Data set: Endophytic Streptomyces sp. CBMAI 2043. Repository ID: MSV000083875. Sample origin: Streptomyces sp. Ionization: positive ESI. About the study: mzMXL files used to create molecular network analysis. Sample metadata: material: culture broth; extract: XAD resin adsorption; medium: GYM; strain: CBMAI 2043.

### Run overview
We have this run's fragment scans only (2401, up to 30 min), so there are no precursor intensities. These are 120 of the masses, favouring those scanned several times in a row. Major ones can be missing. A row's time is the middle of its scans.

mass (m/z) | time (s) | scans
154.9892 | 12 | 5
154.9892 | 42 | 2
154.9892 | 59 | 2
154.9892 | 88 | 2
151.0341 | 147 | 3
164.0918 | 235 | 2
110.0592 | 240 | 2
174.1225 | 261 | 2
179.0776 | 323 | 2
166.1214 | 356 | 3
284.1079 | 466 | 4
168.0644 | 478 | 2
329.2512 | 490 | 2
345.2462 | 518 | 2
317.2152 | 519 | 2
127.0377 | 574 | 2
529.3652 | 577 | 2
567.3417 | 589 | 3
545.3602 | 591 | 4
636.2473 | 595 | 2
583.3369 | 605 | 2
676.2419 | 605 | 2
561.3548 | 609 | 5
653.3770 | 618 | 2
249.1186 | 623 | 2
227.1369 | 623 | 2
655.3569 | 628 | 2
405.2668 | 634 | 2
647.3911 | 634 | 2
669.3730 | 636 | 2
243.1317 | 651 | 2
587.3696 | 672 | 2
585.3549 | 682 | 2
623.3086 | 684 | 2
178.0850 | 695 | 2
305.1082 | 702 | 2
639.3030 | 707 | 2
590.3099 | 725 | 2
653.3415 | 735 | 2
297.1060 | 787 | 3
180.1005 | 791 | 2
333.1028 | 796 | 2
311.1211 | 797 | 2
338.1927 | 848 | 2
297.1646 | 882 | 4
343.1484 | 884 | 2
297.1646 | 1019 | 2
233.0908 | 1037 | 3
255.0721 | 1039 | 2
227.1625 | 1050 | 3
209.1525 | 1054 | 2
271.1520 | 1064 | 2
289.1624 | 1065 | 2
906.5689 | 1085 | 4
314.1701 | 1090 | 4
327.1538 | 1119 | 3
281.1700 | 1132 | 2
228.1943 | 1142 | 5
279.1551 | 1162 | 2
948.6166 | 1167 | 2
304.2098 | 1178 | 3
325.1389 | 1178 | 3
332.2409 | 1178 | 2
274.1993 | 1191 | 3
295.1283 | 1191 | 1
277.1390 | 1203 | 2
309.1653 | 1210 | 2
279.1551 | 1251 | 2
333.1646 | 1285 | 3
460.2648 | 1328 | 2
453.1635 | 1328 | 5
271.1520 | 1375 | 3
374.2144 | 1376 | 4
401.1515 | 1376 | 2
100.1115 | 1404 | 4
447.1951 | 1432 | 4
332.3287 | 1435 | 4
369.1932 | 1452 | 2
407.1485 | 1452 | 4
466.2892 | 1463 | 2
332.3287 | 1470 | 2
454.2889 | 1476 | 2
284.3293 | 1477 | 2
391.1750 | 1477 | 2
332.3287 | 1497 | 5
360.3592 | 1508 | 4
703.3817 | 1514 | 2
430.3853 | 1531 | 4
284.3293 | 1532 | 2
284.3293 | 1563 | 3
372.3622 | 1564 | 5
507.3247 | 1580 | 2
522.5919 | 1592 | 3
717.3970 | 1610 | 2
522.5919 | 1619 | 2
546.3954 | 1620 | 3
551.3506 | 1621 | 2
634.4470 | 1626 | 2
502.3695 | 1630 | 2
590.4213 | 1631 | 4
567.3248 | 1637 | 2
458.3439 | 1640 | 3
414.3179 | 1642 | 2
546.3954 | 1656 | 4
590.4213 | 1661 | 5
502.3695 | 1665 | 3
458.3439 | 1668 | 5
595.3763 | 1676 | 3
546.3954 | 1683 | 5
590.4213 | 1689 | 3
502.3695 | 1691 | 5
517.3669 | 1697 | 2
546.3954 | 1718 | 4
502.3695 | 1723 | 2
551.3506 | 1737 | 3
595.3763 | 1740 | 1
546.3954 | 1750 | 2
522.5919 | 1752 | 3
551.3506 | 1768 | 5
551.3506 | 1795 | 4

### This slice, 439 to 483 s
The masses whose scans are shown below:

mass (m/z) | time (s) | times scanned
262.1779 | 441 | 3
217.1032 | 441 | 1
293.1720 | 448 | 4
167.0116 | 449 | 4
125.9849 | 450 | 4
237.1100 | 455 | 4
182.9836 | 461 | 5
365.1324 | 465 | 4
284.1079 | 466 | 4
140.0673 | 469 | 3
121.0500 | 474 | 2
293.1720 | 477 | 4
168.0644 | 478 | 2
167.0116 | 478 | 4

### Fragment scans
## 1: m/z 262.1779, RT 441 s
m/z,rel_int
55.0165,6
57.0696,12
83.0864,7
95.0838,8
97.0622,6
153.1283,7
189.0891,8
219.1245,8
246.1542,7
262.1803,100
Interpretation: Ion formula C16H24NO2+; adduct and structure open.

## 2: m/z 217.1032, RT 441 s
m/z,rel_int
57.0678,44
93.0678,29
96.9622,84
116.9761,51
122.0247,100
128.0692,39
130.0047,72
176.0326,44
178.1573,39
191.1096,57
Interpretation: Formula: undetermined. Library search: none.

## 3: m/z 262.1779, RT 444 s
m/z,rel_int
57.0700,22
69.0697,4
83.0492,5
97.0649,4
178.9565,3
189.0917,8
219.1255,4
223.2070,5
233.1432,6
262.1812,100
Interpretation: Ion formula C16H24NO2+; adduct and structure open.
Peaks:
- 57.0700 = C4H9+
- 69.0697 = C5H9+
- 83.0492 = C5H7O+
- 97.0649 = C6H9O+
- 189.0917 = C12H13O2+
- 219.1255 = C13H17NO2+•
- 262.1812 = C16H24NO2+ (precursor)

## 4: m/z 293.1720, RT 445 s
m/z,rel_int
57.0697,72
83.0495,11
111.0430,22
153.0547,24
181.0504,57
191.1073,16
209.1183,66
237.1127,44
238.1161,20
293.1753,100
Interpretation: Formula C17H24O4 ([M+H]+), rings plus double bonds: 6. No structure assigned.
Peaks:
- 57.0697 = C4H9+
- 83.0495 = C5H7O+
- 153.0547 = C8H9O3+
- 181.0504 = C9H9O4+
- 191.1073 = C12H15O2+
- 209.1183 = C12H17O3+
- 237.1127 = C13H17O4+
- 293.1753 = C17H25O4+ (precursor)

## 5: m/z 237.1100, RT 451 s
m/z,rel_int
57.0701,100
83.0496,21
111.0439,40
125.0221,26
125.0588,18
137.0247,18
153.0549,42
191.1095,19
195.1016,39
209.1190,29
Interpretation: Likely formula C13H16O4 ([M+H]+, ion C13H17O4+).
Peaks:
- 57.0701 = C4H9+
- 83.0496 = C5H7O+
- 111.0439 = C6H7O2+
- 125.0588 = C7H9O2+
- 153.0549 = C8H9O3+
- 195.1016 = C11H15O3+

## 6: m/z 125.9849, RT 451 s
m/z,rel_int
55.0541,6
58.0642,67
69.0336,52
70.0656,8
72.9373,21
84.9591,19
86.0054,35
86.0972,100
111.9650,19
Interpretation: Formula: undetermined. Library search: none.

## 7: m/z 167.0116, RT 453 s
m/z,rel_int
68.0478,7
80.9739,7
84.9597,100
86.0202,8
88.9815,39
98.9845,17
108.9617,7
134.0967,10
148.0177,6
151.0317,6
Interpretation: Likely inorganic or metal-containing ion.

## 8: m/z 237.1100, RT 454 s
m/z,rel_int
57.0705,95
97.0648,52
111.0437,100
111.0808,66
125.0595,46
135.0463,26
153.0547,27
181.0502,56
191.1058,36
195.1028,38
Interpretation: Ion formula C13H17O4+; adduct and structure open.
Peaks:
- 57.0705 = C4H9+
- 97.0648 = C6H9O+
- 111.0437 = C6H7O2+
- 111.0808 = C7H11O+
- 125.0595 = C7H9O2+
- 153.0547 = C8H9O3+
- 181.0502 = C9H9O4+
- 191.1058 = C12H15O2+

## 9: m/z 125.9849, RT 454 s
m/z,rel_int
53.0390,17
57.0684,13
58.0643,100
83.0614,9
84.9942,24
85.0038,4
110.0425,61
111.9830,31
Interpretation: Formula: undetermined. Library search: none.

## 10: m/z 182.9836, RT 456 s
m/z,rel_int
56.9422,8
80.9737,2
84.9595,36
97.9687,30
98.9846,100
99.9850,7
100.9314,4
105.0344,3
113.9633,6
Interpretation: Likely inorganic or metal-containing ion.

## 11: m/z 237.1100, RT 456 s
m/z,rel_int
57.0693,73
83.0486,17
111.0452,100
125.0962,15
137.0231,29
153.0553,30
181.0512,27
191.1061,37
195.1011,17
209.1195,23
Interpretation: Ion formula C13H17O4+; adduct and structure open.

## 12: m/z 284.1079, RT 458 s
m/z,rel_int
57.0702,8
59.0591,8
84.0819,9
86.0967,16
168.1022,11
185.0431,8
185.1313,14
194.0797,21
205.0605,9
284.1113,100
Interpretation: Fragments with one fitting formula: 86.0967 C5H12N+, 57.0702 C4H9+. Formula: undetermined. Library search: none.

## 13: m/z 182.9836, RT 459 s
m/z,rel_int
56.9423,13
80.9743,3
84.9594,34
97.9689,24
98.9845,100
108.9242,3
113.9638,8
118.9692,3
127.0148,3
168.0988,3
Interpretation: Likely inorganic or metal-containing ion.

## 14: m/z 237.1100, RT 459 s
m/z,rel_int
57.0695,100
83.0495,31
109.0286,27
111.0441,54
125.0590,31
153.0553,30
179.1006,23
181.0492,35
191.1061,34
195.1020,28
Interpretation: Ion formula C13H17O4+; adduct and structure open.
Possible structures for C13H16O4 [M+H]+ (probability):
- COc1cc2c(cc1OC)C(=O)CC(C)(C)O2 (0.14)
- something else (0.86)
Peaks:
- 57.0695 = C4H9+
- 83.0495 = C5H7O+
- 109.0286 = C6H5O2+
- 111.0441 = C6H7O2+
- 125.0590 = C7H9O2+
- 153.0553 = C8H9O3+
- 181.0492 = C9H9O4+
- 191.1061 = C12H15O2+
- 195.1020 = C11H15O3+

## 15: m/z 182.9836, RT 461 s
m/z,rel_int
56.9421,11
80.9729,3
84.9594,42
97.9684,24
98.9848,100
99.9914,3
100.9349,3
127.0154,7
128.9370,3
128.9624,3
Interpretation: Likely inorganic or metal-containing ion.

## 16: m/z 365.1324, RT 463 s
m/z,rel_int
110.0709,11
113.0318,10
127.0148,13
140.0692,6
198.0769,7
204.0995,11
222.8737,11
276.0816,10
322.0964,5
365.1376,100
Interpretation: Tentative composition C20H22NaO5+.

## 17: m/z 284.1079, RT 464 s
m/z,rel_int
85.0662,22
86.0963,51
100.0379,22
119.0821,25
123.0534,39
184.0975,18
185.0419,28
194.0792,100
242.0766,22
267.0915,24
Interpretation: Fragments with one fitting formula: 86.0963 C5H12N+. Formula: undetermined. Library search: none.

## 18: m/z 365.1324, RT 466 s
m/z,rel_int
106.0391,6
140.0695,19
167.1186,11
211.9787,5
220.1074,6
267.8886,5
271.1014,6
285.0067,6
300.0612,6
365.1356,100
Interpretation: Fragments with one fitting formula: 167.1186 C9H15N2O+. Formula: undetermined. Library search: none.

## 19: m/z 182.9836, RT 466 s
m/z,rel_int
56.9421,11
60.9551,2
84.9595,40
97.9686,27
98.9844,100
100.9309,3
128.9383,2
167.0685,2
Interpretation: Likely inorganic or metal-containing ion.

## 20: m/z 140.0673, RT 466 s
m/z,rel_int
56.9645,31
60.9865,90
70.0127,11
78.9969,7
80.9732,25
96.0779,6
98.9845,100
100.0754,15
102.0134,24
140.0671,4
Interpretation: Tentative composition C5H11NNaO2+. Another ion of the same compound would help confirm this. Much of the strong signal is not assigned to this ion.

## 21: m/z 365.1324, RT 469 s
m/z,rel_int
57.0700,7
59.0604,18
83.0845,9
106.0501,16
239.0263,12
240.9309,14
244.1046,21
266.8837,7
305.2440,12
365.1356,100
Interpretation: Fragments with one fitting formula: 106.0501 C3H8NO3+, 59.0604 C2H7N2+, 57.0700 C4H9+. Formula: undetermined. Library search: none.

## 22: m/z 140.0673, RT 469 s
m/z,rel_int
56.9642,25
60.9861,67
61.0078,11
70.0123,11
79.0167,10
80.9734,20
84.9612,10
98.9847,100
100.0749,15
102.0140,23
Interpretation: Tentative composition C5H11NNaO2+. Another ion of the same compound would help confirm this. Much of the strong signal is not assigned to this ion.

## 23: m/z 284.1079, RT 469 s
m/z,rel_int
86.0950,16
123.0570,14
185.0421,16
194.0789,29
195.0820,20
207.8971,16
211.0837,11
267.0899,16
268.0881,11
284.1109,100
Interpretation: Formula: undetermined. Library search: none.

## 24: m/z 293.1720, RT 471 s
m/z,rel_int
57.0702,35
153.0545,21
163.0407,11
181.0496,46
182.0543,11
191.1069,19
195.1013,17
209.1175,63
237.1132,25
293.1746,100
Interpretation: Mass differences fit C4H8 to 237.1132. Formula candidates: C17H25O4+, score 0.53. If right, neutral C17H24O4, [M+H]+. If C17H25O4+: fragments: 237.1132 C13H17O4+, 209.1175 C12H17O3+, 195.1013 C11H15O3+, 191.1069 C12H15O2+, 181.0496 C9H9O4+, 153.0545 C8H9O3+, 57.0702 C4H9+. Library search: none.

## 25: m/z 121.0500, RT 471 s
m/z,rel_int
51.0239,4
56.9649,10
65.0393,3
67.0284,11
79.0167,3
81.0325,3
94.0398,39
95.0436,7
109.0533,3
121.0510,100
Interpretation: [M+H]+ of C5H4N4; best candidate, uncertain: Purine, c1ncc2nc[nH]c2n1.
Possible structures for C5H4N4 [M+H]+ (probability):
- Purine, c1ncc2nc[nH]c2n1 (0.67)
- 2,4,7,8-tetrazabicyclo[4.2.1]nona-1(8),2,4,6(9)-tetraene, C1=NC=Nc2cc1[nH]n2 (0.03)
- something else (0.30)
Peaks:
- 67.0284 = C3H3N2+
- 94.0398 = C4H4N3+
- 121.0510 = C5H5N4+ (precursor)

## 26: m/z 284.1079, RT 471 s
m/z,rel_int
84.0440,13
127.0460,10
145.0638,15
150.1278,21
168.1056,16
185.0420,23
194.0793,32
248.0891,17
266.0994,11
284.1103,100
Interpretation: Tentative composition C11H19NNaO6+.
Peaks:
- 84.0440 = C4H6NO+
- 185.0420 = C6H10NaO5+
- 194.0793 = C8H13NNaO3+
- 266.0994 = C11H17NNaO5+
- 284.1103 = C11H19NNaO6+ (precursor)

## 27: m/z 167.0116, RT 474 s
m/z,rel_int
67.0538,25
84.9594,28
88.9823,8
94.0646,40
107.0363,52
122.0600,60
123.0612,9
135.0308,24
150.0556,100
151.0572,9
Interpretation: Likely inorganic or metal-containing ion. A better scan would help confirm this.

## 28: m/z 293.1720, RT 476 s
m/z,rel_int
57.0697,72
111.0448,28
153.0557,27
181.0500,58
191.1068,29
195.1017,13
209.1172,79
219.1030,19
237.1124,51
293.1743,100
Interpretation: Mass differences fit C4H8 to 237.1124. Formula candidates: C17H25O4+, score 0.63. If right, neutral C17H24O4, [M+H]+. If C17H25O4+: assigned product ions: 237.1124 C13H17O4+, 209.1172 C12H17O3+, 195.1017 C11H15O3+, 191.1068 C12H15O2+, 181.0500 C9H9O4+, 153.0557 C8H9O3+, 111.0448 C6H7O2+, 57.0697 C4H9+. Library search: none.

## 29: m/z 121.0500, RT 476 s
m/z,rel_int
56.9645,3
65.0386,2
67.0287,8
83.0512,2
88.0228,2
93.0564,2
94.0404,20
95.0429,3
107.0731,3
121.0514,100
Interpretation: Likely Purine, c1ncc2nc[nH]c2n1 (C5H4N4, [M+H]+). A better scan would help confirm this.
Possible structures for C5H4N4 [M+H]+ (probability):
- Purine, c1ncc2nc[nH]c2n1 (0.78)
- something else (0.22)
Peaks:
- 67.0287 = C3H3N2+
- 94.0404 = C4H4N3+
- 121.0514 = C5H5N4+ (precursor)

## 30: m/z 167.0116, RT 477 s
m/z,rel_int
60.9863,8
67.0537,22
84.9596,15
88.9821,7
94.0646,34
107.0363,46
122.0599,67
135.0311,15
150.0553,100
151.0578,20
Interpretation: Likely inorganic or metal-containing ion. A better scan would help confirm this.

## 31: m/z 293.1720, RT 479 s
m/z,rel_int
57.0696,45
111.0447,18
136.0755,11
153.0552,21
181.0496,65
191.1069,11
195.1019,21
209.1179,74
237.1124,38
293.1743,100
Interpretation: Mass differences fit C4H8 to 237.1124. Formula candidates: C17H25O4+, score 0.75. If right, neutral C17H24O4, [M+H]+. If C17H25O4+: fragments: 237.1124 C13H17O4+, 209.1179 C12H17O3+, 195.1019 C11H15O3+, 191.1069 C12H15O2+, 181.0496 C9H9O4+, 153.0552 C8H9O3+, 111.0447 C6H7O2+, 57.0696 C4H9+. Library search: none.

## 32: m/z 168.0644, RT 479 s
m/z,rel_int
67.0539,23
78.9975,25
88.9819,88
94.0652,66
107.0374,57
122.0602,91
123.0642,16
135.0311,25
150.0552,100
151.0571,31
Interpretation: Likely formula C8H9NO3 ([M+H]+, ion C8H10NO3+). Likely class: Benzene and substituted derivatives.
Possible structures for C8H9NO3 [M+H]+ (probability):
- 2-Amino-3-methoxybenzoic acid, COc1cccc(C(=O)O)c1N (0.23)
- something else (0.77)
Peaks:
- 67.0539 = C5H7+
- 94.0652 = C6H8N+
- 107.0374 = C6H5NO+•
- 122.0602 = C7H8NO+
- 135.0311 = C7H5NO2+•
- 150.0552 = C8H8NO2+

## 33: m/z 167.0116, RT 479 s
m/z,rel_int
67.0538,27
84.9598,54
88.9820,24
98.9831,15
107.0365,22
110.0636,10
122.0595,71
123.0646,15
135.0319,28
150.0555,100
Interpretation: Likely inorganic or metal-containing ion. A better scan would help confirm this.

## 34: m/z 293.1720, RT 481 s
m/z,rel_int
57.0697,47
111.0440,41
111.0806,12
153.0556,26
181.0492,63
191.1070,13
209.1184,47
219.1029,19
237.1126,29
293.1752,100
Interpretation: Mass differences fit C4H8 to 237.1126. Formula candidates: C17H25O4+, score 0.58. If right, neutral C17H24O4, [M+H]+. If C17H25O4+: assigned product ions: 237.1126 C13H17O4+, 209.1184 C12H17O3+, 191.1070 C12H15O2+, 181.0492 C9H9O4+, 153.0556 C8H9O3+, 111.0806 C7H11O+, 111.0440 C6H7O2+, 57.0697 C4H9+. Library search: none.

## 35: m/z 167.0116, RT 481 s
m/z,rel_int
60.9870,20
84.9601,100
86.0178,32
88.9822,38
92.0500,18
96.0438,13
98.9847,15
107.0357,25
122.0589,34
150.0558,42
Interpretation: Likely inorganic or metal-containing ion. A better scan would help confirm this.

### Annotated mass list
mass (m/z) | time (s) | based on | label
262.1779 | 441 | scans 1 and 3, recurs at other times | probably C16H24NO2+ (perhaps background, or a peak's tail)
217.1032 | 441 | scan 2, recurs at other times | no label (perhaps background, or a peak's tail)
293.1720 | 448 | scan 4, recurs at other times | probably C17H24O4 [M+H]+ (perhaps background, or a peak's tail)
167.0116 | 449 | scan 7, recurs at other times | probably an inorganic or metal-containing ion (perhaps background, or a peak's tail)
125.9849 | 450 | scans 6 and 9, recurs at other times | no label (perhaps background, or a peak's tail)
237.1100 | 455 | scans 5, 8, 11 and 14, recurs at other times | probably C13H16O4 [M+H]+ (perhaps background, or a peak's tail)
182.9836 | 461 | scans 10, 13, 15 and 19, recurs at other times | probably an inorganic or metal-containing ion (perhaps background, or a peak's tail)
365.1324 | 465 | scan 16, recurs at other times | tentatively C20H22NaO5+ (perhaps background, or a peak's tail)
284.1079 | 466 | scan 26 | tentatively C11H19NNaO6+
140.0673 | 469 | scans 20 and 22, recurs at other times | tentatively C5H11NNaO2+ (the spectrum may be mixed) (perhaps background, or a peak's tail)
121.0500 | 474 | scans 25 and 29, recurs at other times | likely Purine, C5H4N4 [M+H]+ (perhaps background, or a peak's tail)
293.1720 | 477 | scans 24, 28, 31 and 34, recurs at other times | no label (perhaps background, or a peak's tail)
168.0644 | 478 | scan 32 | probably C8H9NO3 [M+H]+
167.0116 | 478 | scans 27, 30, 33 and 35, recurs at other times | probably an inorganic or metal-containing ion (perhaps background, or a peak's tail)